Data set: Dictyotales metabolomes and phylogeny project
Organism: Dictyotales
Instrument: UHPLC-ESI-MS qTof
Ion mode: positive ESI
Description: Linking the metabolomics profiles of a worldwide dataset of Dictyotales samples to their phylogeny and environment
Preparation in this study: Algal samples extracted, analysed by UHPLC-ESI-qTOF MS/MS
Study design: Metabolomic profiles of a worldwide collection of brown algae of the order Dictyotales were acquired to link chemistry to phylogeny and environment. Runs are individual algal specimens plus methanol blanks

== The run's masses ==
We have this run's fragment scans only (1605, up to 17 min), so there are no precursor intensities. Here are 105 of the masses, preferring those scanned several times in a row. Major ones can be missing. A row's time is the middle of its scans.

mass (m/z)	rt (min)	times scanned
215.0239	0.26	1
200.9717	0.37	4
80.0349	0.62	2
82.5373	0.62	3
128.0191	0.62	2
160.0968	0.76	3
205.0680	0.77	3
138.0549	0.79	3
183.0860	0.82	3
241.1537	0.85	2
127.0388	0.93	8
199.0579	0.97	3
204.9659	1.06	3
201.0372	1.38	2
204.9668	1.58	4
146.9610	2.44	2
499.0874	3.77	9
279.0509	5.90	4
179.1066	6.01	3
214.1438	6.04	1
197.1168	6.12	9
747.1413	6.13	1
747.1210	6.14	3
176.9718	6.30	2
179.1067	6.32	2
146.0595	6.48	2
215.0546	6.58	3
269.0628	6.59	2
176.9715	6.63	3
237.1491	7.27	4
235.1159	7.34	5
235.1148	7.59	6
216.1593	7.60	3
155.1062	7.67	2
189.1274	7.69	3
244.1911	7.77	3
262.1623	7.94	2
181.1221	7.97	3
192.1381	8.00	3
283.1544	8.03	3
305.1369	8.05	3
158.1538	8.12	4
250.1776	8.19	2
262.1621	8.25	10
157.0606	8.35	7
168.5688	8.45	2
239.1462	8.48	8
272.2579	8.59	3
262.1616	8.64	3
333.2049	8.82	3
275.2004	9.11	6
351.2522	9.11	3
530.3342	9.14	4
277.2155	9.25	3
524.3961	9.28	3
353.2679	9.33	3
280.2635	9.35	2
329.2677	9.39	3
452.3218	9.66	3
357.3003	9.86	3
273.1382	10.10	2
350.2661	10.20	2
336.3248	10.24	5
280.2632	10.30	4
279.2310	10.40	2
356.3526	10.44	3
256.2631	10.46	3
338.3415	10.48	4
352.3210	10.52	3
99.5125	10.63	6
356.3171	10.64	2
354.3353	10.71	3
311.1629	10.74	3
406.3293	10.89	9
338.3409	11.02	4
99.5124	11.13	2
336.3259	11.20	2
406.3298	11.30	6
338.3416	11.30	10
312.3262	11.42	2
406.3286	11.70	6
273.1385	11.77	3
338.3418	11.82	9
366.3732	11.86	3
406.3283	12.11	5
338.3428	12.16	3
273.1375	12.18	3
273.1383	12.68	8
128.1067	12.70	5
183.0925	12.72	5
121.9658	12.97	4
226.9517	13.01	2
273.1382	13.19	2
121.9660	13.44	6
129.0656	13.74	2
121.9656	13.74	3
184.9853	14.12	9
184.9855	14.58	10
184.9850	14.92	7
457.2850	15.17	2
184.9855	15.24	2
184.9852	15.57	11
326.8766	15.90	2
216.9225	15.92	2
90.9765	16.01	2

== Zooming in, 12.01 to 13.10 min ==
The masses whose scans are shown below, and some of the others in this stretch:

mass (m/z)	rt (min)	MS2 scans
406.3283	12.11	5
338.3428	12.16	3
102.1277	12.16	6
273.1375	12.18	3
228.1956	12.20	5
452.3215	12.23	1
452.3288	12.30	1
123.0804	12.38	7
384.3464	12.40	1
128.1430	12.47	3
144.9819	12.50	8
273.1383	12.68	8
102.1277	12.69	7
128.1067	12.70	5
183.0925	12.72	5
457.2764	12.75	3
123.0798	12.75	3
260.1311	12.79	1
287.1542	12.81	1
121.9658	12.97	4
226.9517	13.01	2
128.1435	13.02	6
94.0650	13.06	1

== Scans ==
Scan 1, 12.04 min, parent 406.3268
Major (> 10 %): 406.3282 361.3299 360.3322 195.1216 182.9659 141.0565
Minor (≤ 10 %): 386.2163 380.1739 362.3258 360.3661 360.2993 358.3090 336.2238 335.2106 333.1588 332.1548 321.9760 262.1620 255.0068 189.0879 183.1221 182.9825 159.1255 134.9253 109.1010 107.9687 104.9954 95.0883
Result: Tentative composition C23H45NNaO3+. A better scan would help confirm this.

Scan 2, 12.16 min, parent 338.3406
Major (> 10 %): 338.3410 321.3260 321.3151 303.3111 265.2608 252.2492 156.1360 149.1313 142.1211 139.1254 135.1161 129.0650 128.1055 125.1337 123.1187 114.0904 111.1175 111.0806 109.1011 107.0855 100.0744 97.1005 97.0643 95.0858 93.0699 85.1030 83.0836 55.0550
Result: Composition C22H44NO+; not identified further.

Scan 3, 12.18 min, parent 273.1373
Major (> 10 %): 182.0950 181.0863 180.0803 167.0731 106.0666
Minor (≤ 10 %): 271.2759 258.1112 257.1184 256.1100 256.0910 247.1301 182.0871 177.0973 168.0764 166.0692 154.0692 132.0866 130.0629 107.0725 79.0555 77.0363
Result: C19H17N2+; most likely C19H16N2 as [M+H]+. No structure assigned. A better scan would help confirm this. Confidence 0.76.
Annotated peaks: m/z 167.0731 C12H9N+• | m/z 180.0803 C13H10N+

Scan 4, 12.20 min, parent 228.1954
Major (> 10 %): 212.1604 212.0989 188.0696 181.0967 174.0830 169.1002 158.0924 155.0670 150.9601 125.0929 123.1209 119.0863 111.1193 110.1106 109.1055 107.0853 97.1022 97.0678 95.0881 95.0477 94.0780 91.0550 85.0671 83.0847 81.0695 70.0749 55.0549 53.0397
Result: Composition C13H26NO2+; not identified further. Some main peaks are unassigned, so the spectrum may be mixed.

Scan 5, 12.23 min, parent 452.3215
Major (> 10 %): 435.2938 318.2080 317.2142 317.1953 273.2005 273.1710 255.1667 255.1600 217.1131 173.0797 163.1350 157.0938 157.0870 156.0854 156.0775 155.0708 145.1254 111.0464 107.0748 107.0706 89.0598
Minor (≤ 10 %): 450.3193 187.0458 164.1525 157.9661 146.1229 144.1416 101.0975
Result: Composition C22H46NO8+; not identified further.

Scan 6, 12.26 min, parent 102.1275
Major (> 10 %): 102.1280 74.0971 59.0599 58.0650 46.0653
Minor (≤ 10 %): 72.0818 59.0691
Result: Likely Triethylamine, CCN(CC)CC (C6H15N, [M+H]+). Confidence 0.82.
Annotated peaks: m/z 46.0653 C2H8N+ | m/z 58.0650 C3H8N+ | m/z 74.0971 C4H12N+ | m/z 102.1280 C6H16N+ (precursor)
Ranked candidates for C6H15N [M+H]+: 0.82 Triethylamine, CCN(CC)CC | 0.18 something else

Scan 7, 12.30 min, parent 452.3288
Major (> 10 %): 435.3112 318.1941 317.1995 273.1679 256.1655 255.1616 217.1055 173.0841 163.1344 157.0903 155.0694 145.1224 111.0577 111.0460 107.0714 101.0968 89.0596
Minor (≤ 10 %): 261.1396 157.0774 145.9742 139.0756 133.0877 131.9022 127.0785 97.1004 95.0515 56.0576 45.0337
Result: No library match. No confident formula. Fragments with one fitting formula: 145.1224 C8H17O2+, 101.0968 C6H13O+, 97.1004 C7H13+, 89.0596 C4H9O2+, 45.0337 C2H5O+. Possible markers: 89.0596 (polyethylene glycol unit).

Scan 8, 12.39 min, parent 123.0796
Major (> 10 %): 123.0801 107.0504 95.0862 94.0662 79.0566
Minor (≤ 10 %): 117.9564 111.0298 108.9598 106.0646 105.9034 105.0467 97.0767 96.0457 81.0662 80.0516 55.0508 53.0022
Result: Composition C8H11O+; not identified further. A better scan would help confirm this.

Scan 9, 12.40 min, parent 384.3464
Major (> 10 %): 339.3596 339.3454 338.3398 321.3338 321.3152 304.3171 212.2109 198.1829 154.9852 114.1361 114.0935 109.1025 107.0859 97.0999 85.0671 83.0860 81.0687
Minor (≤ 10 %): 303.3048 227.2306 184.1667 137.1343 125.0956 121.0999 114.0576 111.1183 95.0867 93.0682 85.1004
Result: Composition C23H46NO3+; not identified further.

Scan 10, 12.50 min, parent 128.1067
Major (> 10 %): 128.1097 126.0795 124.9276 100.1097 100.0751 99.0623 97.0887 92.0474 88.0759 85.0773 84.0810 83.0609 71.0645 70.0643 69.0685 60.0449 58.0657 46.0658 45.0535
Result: Composition C7H14NO+; not identified further. Confidence 0.95.
Annotated peaks: m/z 46.0658 C2H8N+ | m/z 58.0657 C3H8N+ | m/z 60.0449 C2H6NO+ | m/z 70.0643 C4H8N+ | m/z 84.0810 C5H10N+ | m/z 88.0759 C4H10NO+ | m/z 100.0751 C5H10NO+

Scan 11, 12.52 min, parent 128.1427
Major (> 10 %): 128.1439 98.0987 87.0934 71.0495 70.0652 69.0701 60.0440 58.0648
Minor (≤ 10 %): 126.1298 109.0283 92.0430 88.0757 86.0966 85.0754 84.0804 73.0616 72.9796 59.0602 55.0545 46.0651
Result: Tentative composition C8H18N+.

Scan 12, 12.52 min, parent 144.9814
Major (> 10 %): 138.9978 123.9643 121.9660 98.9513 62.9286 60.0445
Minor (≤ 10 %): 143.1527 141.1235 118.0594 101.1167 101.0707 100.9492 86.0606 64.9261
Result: Likely inorganic or metal-containing ion. Confidence 0.80.

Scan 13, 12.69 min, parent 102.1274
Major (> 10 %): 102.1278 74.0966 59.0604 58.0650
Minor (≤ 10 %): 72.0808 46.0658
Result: Likely Triethylamine, CCN(CC)CC (C6H15N, [M+H]+). Confidence 0.82. Class: Organonitrogen compounds.
Annotated peaks: m/z 46.0658 C2H8N+ | m/z 58.0650 C3H8N+ | m/z 72.0808 C4H10N+ | m/z 74.0966 C4H12N+ | m/z 102.1278 C6H16N+ (precursor)
Ranked candidates for C6H15N [M+H]+: 0.82 Triethylamine, CCN(CC)CC | 0.18 something else

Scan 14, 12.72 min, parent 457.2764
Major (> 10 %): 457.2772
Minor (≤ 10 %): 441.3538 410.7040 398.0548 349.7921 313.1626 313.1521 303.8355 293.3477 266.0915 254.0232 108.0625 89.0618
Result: Tentative composition C22H42NaO8+. A better scan would help confirm this.

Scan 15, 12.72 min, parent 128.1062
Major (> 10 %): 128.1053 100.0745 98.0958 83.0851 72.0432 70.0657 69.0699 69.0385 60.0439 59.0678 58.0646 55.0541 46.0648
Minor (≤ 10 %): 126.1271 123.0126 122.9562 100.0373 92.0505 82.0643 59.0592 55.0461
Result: C7H14NO+; most likely C7H13NO as [M+H]+. No structure assigned. Confidence 0.82.
Annotated peaks: m/z 46.0648 C2H8N+ | m/z 55.0541 C4H7+ | m/z 58.0646 C3H8N+ | m/z 60.0439 C2H6NO+ | m/z 69.0699 C5H9+ | m/z 70.0657 C4H8N+ | m/z 82.0643 C5H8N+ | m/z 83.0851 C6H11+ | m/z 98.0958 C6H12N+

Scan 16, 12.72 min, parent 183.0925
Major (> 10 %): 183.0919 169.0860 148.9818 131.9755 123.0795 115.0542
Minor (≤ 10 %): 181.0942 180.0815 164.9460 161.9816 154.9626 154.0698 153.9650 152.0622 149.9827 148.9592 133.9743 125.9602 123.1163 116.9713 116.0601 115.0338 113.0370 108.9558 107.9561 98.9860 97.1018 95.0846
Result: Composition C12H11N2+; not identified further. A better scan would help confirm this.

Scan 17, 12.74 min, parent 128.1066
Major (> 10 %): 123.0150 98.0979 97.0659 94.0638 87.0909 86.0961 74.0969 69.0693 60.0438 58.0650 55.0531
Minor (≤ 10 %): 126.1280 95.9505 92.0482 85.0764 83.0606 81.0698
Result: Composition C7H14NO+; not identified further. Confidence 0.96.
Annotated peaks: m/z 58.0650 C3H8N+ | m/z 60.0438 C2H6NO+ | m/z 69.0693 C5H9+ | m/z 74.0969 C4H12N+ | m/z 81.0698 C6H9+ | m/z 86.0961 C5H12N+

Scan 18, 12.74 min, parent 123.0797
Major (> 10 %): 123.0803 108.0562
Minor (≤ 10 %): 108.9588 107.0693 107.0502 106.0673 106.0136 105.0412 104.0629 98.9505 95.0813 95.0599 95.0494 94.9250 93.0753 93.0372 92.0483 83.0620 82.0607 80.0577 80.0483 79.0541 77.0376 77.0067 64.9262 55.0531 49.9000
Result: Tentative composition C8H11O+.

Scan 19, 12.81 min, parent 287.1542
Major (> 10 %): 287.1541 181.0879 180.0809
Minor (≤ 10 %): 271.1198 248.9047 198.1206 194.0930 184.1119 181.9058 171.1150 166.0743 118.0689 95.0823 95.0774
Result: C20H19N2+; most likely C20H18N2 as [M+H]+. No structure assigned. A better scan would help confirm this. Confidence 0.74.
Annotated peaks: m/z 180.0809 C13H10N+ | m/z 181.0879 C13H11N+• | m/z 184.1119 C13H14N+ | m/z 287.1541 C20H19N2+ (precursor)

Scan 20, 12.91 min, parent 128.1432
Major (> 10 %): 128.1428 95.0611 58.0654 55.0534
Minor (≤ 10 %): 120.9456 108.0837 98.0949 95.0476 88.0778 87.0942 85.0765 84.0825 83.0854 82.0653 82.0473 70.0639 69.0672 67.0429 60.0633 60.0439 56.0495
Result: C8H18N+; most likely C8H17N as [M+H]+. No structure assigned. A better scan would help confirm this. Confidence 0.89.
Annotated peaks: m/z 55.0534 C4H7+ | m/z 56.0495 C3H6N+ | m/z 58.0654 C3H8N+ | m/z 83.0854 C6H11+ | m/z 128.1428 C8H18N+ (precursor)

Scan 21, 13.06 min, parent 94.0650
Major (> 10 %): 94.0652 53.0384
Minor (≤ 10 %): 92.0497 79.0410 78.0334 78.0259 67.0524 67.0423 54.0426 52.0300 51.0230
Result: Composition C6H8N+; not identified further. Confidence 1.00.
Annotated peaks: m/z 51.0230 C4H3+ | m/z 53.0384 C4H5+ | m/z 78.0334 C5H4N+ | m/z 94.0652 C6H8N+ (precursor)

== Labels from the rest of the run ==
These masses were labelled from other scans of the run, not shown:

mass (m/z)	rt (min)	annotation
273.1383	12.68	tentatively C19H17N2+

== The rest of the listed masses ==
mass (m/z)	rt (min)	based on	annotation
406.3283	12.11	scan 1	tentatively C23H45NNaO3+
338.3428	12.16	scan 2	probably C22H44NO+
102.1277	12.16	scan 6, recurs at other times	likely Triethylamine, C6H15N [M+H]+, usually a lab contaminant (perhaps background, or a peak's tail)
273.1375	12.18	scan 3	probably C19H16N2 [M+H]+
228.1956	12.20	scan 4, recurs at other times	probably C13H26NO2+ (the spectrum may be mixed) (perhaps background, or a peak's tail)
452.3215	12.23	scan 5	probably C22H46NO8+
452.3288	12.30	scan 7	unassigned
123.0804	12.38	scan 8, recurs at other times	probably C8H11O+ (perhaps background, or a peak's tail)
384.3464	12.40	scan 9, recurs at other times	probably C23H46NO3+ (perhaps background, or a peak's tail)
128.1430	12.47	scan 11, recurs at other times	tentatively C8H18N+ (perhaps background, or a peak's tail)
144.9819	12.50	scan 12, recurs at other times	probably an inorganic or metal-containing ion (perhaps background, or a peak's tail)
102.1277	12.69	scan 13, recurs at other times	likely Triethylamine, C6H15N [M+H]+, usually a lab contaminant (perhaps background, or a peak's tail)
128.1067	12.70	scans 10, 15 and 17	probably C7H13NO [M+H]+
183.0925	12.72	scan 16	probably C12H11N2+
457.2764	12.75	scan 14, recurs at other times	tentatively C22H42NaO8+ (perhaps background, or a peak's tail)
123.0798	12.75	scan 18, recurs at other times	tentatively C8H11O+ (perhaps background, or a peak's tail)
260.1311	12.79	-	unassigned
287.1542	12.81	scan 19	probably C20H18N2 [M+H]+
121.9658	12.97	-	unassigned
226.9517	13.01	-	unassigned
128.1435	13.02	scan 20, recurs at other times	probably C8H17N [M+H]+ (perhaps background, or a peak's tail)
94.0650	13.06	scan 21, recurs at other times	C6H8N+ (perhaps background, or a peak's tail)